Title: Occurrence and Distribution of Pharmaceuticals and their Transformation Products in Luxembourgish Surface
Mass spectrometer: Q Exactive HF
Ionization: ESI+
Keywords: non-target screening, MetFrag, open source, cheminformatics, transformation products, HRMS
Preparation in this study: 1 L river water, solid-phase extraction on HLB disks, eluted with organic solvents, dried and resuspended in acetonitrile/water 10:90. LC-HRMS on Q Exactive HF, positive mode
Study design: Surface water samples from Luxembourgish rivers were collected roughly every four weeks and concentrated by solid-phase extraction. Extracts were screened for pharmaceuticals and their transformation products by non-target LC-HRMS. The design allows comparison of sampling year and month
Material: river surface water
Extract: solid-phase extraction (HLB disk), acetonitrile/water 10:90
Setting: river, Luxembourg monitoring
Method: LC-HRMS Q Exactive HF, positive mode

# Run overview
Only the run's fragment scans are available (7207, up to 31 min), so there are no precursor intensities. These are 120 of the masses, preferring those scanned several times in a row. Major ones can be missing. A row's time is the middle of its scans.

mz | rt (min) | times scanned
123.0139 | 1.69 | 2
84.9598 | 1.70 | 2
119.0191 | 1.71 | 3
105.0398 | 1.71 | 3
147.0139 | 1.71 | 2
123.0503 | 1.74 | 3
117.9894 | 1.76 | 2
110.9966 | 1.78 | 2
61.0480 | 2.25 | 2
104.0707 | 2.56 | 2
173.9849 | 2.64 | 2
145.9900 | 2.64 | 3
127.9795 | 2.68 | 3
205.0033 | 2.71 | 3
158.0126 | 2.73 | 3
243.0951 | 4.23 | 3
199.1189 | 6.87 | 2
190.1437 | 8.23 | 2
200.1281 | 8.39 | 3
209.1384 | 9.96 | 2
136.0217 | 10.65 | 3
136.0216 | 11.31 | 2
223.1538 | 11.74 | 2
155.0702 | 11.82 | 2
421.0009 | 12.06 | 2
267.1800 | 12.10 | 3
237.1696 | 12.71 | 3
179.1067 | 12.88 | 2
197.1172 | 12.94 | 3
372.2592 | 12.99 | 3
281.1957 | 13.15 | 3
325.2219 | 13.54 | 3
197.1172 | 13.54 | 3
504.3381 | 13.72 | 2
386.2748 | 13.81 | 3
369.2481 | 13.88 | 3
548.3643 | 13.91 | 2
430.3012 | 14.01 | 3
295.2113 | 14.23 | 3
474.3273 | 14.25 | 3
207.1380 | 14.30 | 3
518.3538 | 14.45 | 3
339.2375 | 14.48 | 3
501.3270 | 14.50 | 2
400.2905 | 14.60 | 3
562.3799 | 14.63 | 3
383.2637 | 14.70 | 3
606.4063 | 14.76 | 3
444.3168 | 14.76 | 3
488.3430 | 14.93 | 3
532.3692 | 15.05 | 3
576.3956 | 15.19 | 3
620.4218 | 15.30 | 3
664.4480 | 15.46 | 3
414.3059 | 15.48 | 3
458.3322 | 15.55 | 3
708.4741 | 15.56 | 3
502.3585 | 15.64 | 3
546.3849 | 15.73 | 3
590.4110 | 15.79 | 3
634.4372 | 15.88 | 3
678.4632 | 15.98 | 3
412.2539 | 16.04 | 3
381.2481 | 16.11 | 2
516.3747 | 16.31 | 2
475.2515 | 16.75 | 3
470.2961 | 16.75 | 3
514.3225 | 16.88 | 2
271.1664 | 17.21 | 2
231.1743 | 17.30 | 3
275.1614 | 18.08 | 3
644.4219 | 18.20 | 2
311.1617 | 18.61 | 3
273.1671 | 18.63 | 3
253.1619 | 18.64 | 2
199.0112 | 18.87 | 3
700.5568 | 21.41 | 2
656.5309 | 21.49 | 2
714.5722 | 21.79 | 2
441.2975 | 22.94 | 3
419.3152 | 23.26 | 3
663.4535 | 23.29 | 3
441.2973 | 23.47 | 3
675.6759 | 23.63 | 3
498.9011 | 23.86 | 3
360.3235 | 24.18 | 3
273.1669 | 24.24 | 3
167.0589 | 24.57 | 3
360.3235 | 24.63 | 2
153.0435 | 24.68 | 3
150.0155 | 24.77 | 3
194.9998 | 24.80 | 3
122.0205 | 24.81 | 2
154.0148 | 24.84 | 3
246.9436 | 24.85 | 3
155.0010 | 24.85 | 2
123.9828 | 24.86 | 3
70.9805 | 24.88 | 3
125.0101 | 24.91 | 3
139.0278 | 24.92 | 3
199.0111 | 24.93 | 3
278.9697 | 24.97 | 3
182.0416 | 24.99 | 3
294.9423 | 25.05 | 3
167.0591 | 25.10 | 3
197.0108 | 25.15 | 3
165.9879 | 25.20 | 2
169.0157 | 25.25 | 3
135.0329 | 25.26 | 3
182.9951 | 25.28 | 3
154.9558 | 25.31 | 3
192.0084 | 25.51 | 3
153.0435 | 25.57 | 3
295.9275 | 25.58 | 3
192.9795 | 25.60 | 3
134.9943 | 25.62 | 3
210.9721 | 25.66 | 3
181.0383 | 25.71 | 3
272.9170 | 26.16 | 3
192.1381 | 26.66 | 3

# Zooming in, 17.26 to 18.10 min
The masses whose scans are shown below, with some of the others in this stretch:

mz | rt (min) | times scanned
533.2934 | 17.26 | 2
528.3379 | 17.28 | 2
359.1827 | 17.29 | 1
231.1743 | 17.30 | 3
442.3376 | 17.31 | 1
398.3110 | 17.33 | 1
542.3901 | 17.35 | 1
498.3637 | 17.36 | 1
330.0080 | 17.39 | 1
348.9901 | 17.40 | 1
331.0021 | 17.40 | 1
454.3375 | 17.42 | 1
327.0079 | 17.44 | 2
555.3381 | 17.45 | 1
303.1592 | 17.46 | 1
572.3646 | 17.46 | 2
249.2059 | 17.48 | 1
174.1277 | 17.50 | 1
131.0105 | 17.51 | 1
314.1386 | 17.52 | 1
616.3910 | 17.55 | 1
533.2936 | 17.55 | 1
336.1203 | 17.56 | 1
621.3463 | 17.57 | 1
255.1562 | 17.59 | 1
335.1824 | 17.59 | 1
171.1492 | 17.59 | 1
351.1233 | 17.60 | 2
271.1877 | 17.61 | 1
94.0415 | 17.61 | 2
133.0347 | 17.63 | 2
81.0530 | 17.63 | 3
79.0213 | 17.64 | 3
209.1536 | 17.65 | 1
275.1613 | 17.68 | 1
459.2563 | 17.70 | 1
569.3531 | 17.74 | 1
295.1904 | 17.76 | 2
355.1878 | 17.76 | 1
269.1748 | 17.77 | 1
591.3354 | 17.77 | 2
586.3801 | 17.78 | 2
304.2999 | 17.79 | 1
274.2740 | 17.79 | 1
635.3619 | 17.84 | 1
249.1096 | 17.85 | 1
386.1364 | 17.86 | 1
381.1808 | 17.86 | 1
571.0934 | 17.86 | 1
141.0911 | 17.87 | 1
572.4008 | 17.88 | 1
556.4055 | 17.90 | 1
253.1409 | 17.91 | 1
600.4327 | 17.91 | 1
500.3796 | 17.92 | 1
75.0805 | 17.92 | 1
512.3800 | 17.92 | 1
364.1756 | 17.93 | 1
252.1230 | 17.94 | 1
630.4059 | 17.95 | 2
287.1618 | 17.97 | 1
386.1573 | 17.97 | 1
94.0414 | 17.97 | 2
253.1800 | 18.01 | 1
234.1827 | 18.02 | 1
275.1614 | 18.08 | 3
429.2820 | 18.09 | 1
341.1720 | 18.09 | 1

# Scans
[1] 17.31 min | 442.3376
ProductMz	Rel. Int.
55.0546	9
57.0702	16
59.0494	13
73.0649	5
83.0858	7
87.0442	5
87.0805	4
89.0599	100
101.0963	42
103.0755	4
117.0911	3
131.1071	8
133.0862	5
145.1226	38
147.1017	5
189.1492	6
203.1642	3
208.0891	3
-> C21H48NO8+; most likely C21H44O8 as [M+NH4]+. No structure assigned.
Peak formulas, by exact mass: 55.0546 = C4H7+; 57.0702 = C4H9+; 59.0494 = C3H7O+; 73.0649 = C4H9O+; 83.0858 = C6H11+; 87.0442 = C4H7O2+; 89.0599 = C4H9O2+; 101.0963 = C6H13O+; 131.1071 = C7H15O2+; 133.0862 = C6H13O3+; 145.1226 = C8H17O2+; 147.1017 = C7H15O3+; 189.1492 = C10H21O3+
Ranked candidates for C21H44O8 [M+NH4]+: CCCCOCCOCCOCCOCCOCCOCCOCCOCCC (in silico) 7%; CCCCOCCOCCOCCOCCOCCOCCOCCOC(C)C 5%; other 88%

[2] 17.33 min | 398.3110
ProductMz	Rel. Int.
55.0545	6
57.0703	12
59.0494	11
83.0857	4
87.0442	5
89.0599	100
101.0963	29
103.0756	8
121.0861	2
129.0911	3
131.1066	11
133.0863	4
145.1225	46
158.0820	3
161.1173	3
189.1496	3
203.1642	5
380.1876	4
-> C19H44NO7+; most likely C19H40O7 as [M+NH4]+. No structure assigned. Likely class: Organooxygen compounds.
Peak formulas, by exact mass: 55.0545 = C4H7+; 57.0703 = C4H9+; 59.0494 = C3H7O+; 83.0857 = C6H11+; 87.0442 = C4H7O2+; 89.0599 = C4H9O2+; 101.0963 = C6H13O+; 103.0756 = C5H11O2+; 131.1066 = C7H15O2+; 145.1225 = C8H17O2+; 203.1642 = C11H23O3+

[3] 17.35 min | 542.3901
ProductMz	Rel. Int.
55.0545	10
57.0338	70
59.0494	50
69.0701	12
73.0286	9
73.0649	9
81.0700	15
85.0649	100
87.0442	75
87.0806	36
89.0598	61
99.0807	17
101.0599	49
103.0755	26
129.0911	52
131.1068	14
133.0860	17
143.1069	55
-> C26H56NO10+; most likely C26H52O10 as [M+NH4]+. No structure assigned.
Peak formulas, by exact mass: 55.0545 = C4H7+; 57.0338 = C3H5O+; 59.0494 = C3H7O+; 69.0701 = C5H9+; 73.0286 = C3H5O2+; 73.0649 = C4H9O+; 81.0700 = C6H9+; 85.0649 = C5H9O+; 87.0442 = C4H7O2+; 87.0806 = C5H11O+; 89.0598 = C4H9O2+; 99.0807 = C6H11O+; 101.0599 = C5H9O2+; 103.0755 = C5H11O2+; 129.0911 = C7H13O2+; 131.1068 = C7H15O2+; 133.0860 = C6H13O3+; 143.1069 = C8H15O2+

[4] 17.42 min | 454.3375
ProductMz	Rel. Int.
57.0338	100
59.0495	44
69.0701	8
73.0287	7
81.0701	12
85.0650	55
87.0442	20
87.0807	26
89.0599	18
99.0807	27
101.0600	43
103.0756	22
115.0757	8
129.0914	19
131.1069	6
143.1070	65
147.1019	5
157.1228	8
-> C22H48NO8+; most likely C22H44O8 as [M+NH4]+. No structure assigned. Likely class: Organooxygen compounds.
Peak formulas, by exact mass: 57.0338 = C3H5O+; 59.0495 = C3H7O+; 69.0701 = C5H9+; 73.0287 = C3H5O2+; 81.0701 = C6H9+; 85.0650 = C5H9O+; 87.0442 = C4H7O2+; 87.0807 = C5H11O+; 89.0599 = C4H9O2+; 99.0807 = C6H11O+; 101.0600 = C5H9O2+; 103.0756 = C5H11O2+; 115.0757 = C6H11O2+; 129.0914 = C7H13O2+; 131.1069 = C7H15O2+; 143.1070 = C8H15O2+; 147.1019 = C7H15O3+; 157.1228 = C9H17O2+

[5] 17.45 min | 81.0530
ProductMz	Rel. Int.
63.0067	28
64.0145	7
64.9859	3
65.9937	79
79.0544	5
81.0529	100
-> Best ion formula, uncertain: C5H6N+. The selected precursor is its M+1 isotope peak.

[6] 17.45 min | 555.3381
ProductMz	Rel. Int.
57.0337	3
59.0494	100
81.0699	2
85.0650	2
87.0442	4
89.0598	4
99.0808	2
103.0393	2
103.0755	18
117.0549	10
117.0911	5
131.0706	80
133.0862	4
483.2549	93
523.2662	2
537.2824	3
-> Best ion formula, uncertain: C26H51O12+.
Peak formulas, by exact mass: 59.0494 = C3H7O+; 89.0598 = C4H9O2+; 103.0755 = C5H11O2+; 117.0549 = C5H9O3+; 117.0911 = C6H13O2+; 131.0706 = C6H11O3+

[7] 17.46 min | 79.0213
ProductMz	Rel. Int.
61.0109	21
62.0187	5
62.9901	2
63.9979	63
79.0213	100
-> Dimethyl sulfoxide, C[S+](C)[O-]; C2H6OS, [M+H]+. No standard was run.
Peak formulas, by exact mass: 61.0109 = C2H5S+; 79.0213 = C2H7OS+ (precursor)
Ranked candidates for C2H6OS [M+H]+: Dimethyl sulfoxide, C[S+](C)[O-] 90%; other 10%

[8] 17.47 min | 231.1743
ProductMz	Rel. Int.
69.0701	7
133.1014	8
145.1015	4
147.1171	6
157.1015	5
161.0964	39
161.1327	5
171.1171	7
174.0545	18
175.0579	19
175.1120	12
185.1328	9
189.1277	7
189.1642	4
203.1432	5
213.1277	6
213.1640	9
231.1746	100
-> Composition C16H23O+; not identified further. This scan alone may not settle the call.
Peak formulas, by exact mass: 69.0701 = C5H9+; 133.1014 = C10H13+; 145.1015 = C11H13+; 147.1171 = C11H15+; 157.1015 = C12H13+; 161.0964 = C11H13O+; 161.1327 = C12H17+; 171.1171 = C13H15+; 175.1120 = C12H15O+; 185.1328 = C14H17+; 189.1277 = C13H17O+; 189.1642 = C14H21+; 203.1432 = C14H19O+; 213.1640 = C16H21+; 231.1746 = C16H23O+ (precursor)

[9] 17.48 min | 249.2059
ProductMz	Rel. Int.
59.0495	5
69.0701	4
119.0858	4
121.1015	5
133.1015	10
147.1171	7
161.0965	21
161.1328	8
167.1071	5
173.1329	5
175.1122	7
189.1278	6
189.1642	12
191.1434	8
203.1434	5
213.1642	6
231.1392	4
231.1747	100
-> Best ion formula, uncertain: C13H29O4+. This spectrum alone may not be enough to confirm it. Much of the strong signal is not assigned to this ion.

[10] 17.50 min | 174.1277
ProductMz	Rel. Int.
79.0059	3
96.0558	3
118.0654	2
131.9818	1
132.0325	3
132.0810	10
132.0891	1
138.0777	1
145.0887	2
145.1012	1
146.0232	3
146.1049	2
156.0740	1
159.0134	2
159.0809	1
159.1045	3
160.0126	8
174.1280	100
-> C12H16N+; most likely C12H15N as [M+H]+. No structure assigned.

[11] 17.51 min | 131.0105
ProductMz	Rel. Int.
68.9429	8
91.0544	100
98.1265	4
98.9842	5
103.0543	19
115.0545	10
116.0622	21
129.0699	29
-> Likely inorganic or metal-containing ion. This scan alone may not settle the call.

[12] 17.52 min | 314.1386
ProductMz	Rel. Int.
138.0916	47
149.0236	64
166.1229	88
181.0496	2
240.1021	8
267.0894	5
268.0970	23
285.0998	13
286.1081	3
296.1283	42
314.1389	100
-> [M+H]+, C18H19NO4, C(C)N(CC)c1ccc(C(=O)c2ccccc2C(=O)O)c(O)c1, 2-[4-(Diethylamino)-2-hydroxybenzoyl]benzoic acid [level 2].
Peak formulas, by exact mass: 138.0916 = C8H12NO+; 149.0236 = C8H5O3+ (piece *C(=O)c1ccccc1C(=O)O); 166.1229 = C10H16NO+ (piece *c1ccc(N(CC)CC)cc1O); 240.1021 = C15H14NO2+; 268.0970 = C16H14NO3+; 285.0998 = C16H15NO4+•; 286.1081 = C16H16NO4+; 296.1283 = C18H18NO3+; 314.1389 = C18H20NO4+ (precursor)

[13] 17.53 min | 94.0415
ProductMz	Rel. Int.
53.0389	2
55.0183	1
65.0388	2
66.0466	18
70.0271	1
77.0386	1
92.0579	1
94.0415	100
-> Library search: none. No confident formula. Losses from the precursor: CO to 66.0466. By mass alone: 77.0386 C6H5+, 65.0388 C5H5+, 53.0389 C4H5+.

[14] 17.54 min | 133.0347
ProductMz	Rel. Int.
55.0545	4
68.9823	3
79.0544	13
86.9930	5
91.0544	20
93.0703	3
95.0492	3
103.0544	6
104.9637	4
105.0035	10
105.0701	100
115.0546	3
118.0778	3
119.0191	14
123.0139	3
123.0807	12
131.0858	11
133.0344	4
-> Reads as magnesium adduct ion (MgC3H9O4+). This scan alone may not settle the call.

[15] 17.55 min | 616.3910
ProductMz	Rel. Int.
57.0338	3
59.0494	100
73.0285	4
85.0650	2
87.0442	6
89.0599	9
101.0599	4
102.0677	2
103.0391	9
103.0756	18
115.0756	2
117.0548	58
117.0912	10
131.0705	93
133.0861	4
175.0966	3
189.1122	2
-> C28H58NO13+; most likely C28H54O13 as [M+NH4]+. No structure assigned.
Peak formulas, by exact mass: 59.0494 = C3H7O+; 73.0285 = C3H5O2+; 87.0442 = C4H7O2+; 89.0599 = C4H9O2+; 103.0391 = C4H7O3+; 103.0756 = C5H11O2+; 117.0548 = C5H9O3+; 117.0912 = C6H13O2+; 131.0705 = C6H11O3+; 133.0861 = C6H13O3+
Ranked candidates for C28H54O13 [M+NH4]+: CCOC(=O)CCOCCOCCOCCOCCOCCOCCOCCOCCOCCC(=O)OC(C)(C)C 24%; other 76%

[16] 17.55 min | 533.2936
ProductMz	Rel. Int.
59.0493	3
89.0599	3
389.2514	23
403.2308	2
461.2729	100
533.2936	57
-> C24H46NaO11+; most likely C24H46O11 as [M+Na]+. No structure assigned.
Peak formulas, by exact mass: 389.2514 = C18H38NaO7+; 533.2936 = C24H46NaO11+ (precursor)

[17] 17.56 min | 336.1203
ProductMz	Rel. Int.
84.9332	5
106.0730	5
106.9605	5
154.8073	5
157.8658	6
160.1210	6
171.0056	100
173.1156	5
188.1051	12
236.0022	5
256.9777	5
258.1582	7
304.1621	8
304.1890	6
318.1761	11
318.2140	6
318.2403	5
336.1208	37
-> Comes out with scan 12, and together they fit one molecule, C18H19NO4, as [M+H]+ there and [M+Na]+ here. 2-[4-(Diethylamino)-2-hydroxybenzoyl]benzoic acid, CCN(CC)c1ccc(C(=O)c2ccccc2C(=O)O)c(O)c1; C18H19NO4, [M+Na]+. No standard was run. Likely class: Benzene and substituted derivatives. This ion alone may not settle the call.
Peak formulas, by exact mass: 188.1051 = C10H15NNaO+; 336.1208 = C18H19NNaO4+ (precursor)

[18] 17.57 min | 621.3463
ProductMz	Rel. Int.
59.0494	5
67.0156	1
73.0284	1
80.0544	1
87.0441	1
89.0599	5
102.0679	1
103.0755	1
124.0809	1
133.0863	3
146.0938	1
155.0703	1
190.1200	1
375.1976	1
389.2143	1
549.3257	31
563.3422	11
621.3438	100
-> Appears at about the same time as scan 15, and the two masses fit one molecule, C28H54O13, as [M+NH4]+ there and [M+Na]+ here. The ion is then C28H54NaO13+.
Peak formulas, by exact mass: 59.0494 = C3H7O+; 87.0441 = C4H7O2+; 89.0599 = C4H9O2+; 133.0863 = C6H13O3+; 621.3438 = C28H54NaO13+ (precursor)

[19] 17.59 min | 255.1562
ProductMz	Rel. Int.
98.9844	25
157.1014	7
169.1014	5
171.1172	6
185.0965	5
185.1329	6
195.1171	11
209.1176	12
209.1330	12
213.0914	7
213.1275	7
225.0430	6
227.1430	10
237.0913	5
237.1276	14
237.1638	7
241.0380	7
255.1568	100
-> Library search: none. No confident formula.

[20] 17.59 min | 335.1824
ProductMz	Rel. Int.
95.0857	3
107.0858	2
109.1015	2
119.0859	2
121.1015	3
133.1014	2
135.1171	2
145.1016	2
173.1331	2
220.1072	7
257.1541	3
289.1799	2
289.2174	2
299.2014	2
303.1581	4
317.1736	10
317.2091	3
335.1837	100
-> Best ion formula, uncertain: C17H28NaO5+. This scan alone may not settle the call.
Peak formulas, by exact mass: 95.0857 = C7H11+; 107.0858 = C8H11+; 109.1015 = C8H13+; 119.0859 = C9H11+; 121.1015 = C9H13+; 133.1014 = C10H13+; 135.1171 = C10H15+; 145.1016 = C11H13+; 173.1331 = C13H17+; 257.1541 = C17H21O2+; 303.1581 = C16H24NaO4+; 317.1736 = C17H26NaO4+; 335.1837 = C17H28NaO5+ (precursor)
Ranked candidates for C17H28O5 [M+Na]+: Arteether, CCOC1OC2OC3(C)CCC4C(C)CCC(C1C)C24OO3 16%; CC1CCC2C(C)C(CCO)OC3OC4(C)CCC1C32OO4 3%; other 81%

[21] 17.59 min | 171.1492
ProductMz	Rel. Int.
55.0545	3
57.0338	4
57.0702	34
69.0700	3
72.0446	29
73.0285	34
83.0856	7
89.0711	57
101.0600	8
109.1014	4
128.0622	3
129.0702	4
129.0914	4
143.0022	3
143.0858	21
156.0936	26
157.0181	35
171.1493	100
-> [M+H]+ of C9H18N2O; a weak lead is 3-Cyclohexyl-1,1-dimethylurea, CN(C)C(=O)NC1CCCCC1 or something close to it.
Peak formulas, by exact mass: 55.0545 = C4H7+; 57.0338 = C3H5O+; 57.0702 = C4H9+; 69.0700 = C5H9+; 72.0446 = C3H6NO+; 83.0856 = C6H11+; 89.0711 = C3H9N2O+; 109.1014 = C8H13+; 171.1493 = C9H19N2O+ (precursor)
Ranked candidates for C9H18N2O [M+H]+: 3-Cyclohexyl-1,1-dimethylurea, CN(C)C(=O)NC1CCCCC1 31%; other 69%

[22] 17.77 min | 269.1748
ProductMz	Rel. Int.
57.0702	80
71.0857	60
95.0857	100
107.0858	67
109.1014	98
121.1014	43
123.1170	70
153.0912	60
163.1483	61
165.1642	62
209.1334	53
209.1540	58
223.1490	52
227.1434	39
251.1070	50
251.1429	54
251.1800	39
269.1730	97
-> Composition C15H25O4+; not identified further.
Peak formulas, by exact mass: 57.0702 = C4H9+; 71.0857 = C5H11+; 95.0857 = C7H11+; 107.0858 = C8H11+; 109.1014 = C8H13+; 121.1014 = C9H13+; 123.1170 = C9H15+; 153.0912 = C9H13O2+; 163.1483 = C12H19+; 165.1642 = C12H21+; 209.1540 = C13H21O2+; 269.1730 = C15H25O4+ (precursor)

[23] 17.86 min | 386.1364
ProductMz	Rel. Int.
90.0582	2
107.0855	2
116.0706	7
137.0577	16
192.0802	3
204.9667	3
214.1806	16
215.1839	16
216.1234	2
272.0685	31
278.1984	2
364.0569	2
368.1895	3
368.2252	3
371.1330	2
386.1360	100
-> C22H21NNaO4+; most likely C22H21NO4 as [M+Na]+. No structure assigned. Likely class: Benzene and substituted derivatives. This ion alone may not settle the call.
Peak formulas, by exact mass: 107.0855 = C8H11+; 116.0706 = C5H10NO2+; 137.0577 = C6H10NaO2+; 192.0802 = C14H10N+; 272.0685 = C16H11NNaO2+; 386.1360 = C22H21NNaO4+ (precursor)

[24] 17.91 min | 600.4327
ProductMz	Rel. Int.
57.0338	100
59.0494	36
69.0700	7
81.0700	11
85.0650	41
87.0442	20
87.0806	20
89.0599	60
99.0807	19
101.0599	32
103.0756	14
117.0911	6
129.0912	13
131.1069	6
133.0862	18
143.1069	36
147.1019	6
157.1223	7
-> C29H62NO11+; most likely C29H58O11 as [M+NH4]+. No structure assigned. Likely class: Organooxygen compounds.
Peak formulas, by exact mass: 57.0338 = C3H5O+; 59.0494 = C3H7O+; 69.0700 = C5H9+; 81.0700 = C6H9+; 85.0650 = C5H9O+; 87.0442 = C4H7O2+; 87.0806 = C5H11O+; 89.0599 = C4H9O2+; 99.0807 = C6H11O+; 101.0599 = C5H9O2+; 103.0756 = C5H11O2+; 117.0911 = C6H13O2+; 129.0912 = C7H13O2+; 131.1069 = C7H15O2+; 133.0862 = C6H13O3+; 143.1069 = C8H15O2+; 147.1019 = C7H15O3+; 157.1223 = C9H17O2+

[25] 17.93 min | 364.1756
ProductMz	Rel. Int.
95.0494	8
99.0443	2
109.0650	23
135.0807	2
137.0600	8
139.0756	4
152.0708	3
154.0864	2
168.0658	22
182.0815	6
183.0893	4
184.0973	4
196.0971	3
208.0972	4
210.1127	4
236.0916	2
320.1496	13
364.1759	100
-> C19H26NO6+; most likely C19H25NO6 as [M+H]+. No structure assigned.
Peak formulas, by exact mass: 95.0494 = C6H7O+; 99.0443 = C5H7O2+; 109.0650 = C7H9O+; 135.0807 = C9H11O+; 137.0600 = C8H9O2+; 139.0756 = C8H11O2+; 152.0708 = C8H10NO2+; 154.0864 = C8H12NO2+; 168.0658 = C8H10NO3+; 182.0815 = C9H12NO3+; 183.0893 = C9H13NO3+•; 184.0973 = C9H14NO3+; 196.0971 = C10H14NO3+; 208.0972 = C11H14NO3+; 210.1127 = C11H16NO3+; 236.0916 = C12H14NO4+; 320.1496 = C17H22NO5+; 364.1759 = C19H26NO6+ (precursor)

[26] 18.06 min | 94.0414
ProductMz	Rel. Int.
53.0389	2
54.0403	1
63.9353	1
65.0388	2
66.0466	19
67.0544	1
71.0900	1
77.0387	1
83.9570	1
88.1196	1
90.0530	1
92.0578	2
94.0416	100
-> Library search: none. No confident formula. Losses from the precursor: CO to 66.0466. By mass alone: 65.0388 C5H5+, 53.0389 C4H5+.

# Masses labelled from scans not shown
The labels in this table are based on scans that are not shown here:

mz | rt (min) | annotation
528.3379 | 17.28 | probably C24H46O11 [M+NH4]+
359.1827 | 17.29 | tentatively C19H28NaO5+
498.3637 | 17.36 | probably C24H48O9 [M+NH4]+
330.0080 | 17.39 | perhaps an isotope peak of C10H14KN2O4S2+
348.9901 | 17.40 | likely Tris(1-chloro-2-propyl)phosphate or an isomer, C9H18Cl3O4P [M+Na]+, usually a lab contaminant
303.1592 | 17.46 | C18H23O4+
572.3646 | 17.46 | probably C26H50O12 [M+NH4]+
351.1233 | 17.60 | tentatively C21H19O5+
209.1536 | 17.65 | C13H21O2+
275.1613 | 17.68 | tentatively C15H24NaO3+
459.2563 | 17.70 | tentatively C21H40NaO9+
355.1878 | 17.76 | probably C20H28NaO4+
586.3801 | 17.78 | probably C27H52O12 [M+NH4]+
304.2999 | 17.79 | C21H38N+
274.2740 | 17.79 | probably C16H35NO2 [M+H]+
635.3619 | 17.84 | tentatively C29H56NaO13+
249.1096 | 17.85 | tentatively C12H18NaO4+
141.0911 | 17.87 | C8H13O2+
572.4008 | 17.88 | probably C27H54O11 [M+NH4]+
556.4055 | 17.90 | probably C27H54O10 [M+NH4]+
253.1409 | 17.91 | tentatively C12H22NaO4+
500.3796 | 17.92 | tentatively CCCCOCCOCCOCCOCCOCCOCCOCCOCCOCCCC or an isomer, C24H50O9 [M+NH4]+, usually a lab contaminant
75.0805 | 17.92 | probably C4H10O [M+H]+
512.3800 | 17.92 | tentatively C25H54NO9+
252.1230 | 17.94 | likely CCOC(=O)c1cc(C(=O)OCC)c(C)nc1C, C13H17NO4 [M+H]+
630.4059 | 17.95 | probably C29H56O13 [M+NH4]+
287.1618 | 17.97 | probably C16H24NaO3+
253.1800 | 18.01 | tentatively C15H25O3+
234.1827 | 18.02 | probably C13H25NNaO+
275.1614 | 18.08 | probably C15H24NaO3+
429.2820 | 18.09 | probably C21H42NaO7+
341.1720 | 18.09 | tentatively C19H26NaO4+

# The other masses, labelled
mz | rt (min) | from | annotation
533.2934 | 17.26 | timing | probably [M+Na]+ of the molecule that gives 528.3379 (C24H46O11)
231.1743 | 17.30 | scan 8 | probably C16H23O+
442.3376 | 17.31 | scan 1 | probably C21H44O8 [M+NH4]+
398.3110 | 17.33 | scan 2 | probably C19H40O7 [M+NH4]+
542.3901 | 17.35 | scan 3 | probably C26H52O10 [M+NH4]+
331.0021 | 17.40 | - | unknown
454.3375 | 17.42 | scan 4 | probably C22H44O8 [M+NH4]+
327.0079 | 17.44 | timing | probably [M+H]+ of the molecule that gives 348.9901 (likely Tris(1-chloro-2-propyl)phosphate or an isomer), usually a lab contaminant
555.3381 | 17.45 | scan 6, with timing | probably [M+H]+ of the molecule that gives 572.3646 (C26H50O12)
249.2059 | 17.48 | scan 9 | tentatively C13H29O4+ (the spectrum may be mixed)
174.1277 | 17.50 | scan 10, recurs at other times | probably C12H15N [M+H]+ (perhaps background, or a peak's tail)
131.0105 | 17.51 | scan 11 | probably an inorganic or metal-containing ion
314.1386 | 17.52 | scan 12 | putatively 2-[4-(Diethylamino)-2-hydroxybenzoyl]benzoic acid, C18H19NO4 [M+H]+, usually a lab contaminant
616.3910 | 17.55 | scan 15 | probably C28H54O13 [M+NH4]+
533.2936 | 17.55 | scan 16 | probably C24H46O11 [M+Na]+
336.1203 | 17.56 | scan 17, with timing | probably [M+Na]+ of the molecule that gives 314.1386 (C18H19NO4), usually a lab contaminant
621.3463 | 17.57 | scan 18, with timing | probably [M+Na]+ of the molecule that gives 616.3910 (C28H54O13)
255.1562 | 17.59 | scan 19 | unknown
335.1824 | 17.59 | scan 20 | tentatively C17H28NaO5+
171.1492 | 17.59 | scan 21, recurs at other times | tentatively 3-Cyclohexyl-1,1-dimethylurea or an isomer, C9H18N2O [M+H]+ (perhaps background, or a peak's tail)
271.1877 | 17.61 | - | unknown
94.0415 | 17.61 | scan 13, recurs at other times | unknown (perhaps background, or a peak's tail)
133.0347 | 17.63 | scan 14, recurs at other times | probably a magnesium adduct ion (perhaps background, or a peak's tail)
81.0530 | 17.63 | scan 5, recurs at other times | perhaps an isotope peak of C5H6N+ (perhaps background, or a peak's tail)
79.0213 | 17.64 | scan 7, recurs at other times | Dimethyl sulfoxide, C2H6OS [M+H]+, usually a lab contaminant (perhaps background, or a peak's tail)
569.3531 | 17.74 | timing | probably [M+H]+ of the molecule that gives 586.3801 (C27H52O12)
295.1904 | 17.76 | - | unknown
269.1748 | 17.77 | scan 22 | C15H25O4+
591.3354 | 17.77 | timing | probably [M+Na]+ of the molecule that gives 586.3801 (C27H52O12)
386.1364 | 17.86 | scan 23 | probably C22H21NO4 [M+Na]+
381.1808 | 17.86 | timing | probably [M+NH4]+ of the molecule that gives 386.1364 (C22H21NO4)
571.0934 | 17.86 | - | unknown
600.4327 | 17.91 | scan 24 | probably C29H58O11 [M+NH4]+
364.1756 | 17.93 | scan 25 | probably C19H25NO6 [M+H]+
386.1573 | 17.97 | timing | probably [M+Na]+ of the molecule that gives 364.1756 (C19H25NO6)
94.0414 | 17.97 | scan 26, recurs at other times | unknown (perhaps background, or a peak's tail)

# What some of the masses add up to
- At 17.28 min, 2 masses probably come from one molecule, C24H46O11: 528.3379 [M+NH4]+ and 533.2934 [M+Na]+.
- At 17.40 min, 2 masses probably come from one molecule, likely Tris(1-chloro-2-propyl)phosphate or an isomer (C9H18Cl3O4P), usually a lab contaminant: 348.9901 [M+Na]+ and 327.0079 [M+H]+.
- At 17.46 min, 2 masses probably come from one molecule, C26H50O12: 572.3646 [M+NH4]+ and 555.3381 [M+H]+.
- At 17.52 min, 2 masses probably come from one molecule, putatively 2-[4-(Diethylamino)-2-hydroxybenzoyl]benzoic acid (C18H19NO4), usually a lab contaminant: 314.1386 [M+H]+ and 336.1203 [M+Na]+.
- At 17.55 min, 2 masses probably come from one molecule, C28H54O13: 616.3910 [M+NH4]+ and 621.3463 [M+Na]+.
- At 17.78 min, 3 masses probably come from one molecule, C27H52O12: 586.3801 [M+NH4]+, 569.3531 [M+H]+ and 591.3354 [M+Na]+.
- At 17.86 min, 2 masses probably come from one molecule, C22H21NO4: 386.1364 [M+Na]+ and 381.1808 [M+NH4]+.
- At 17.93 min, 2 masses probably come from one molecule, C19H25NO6: 364.1756 [M+H]+ and 386.1573 [M+Na]+.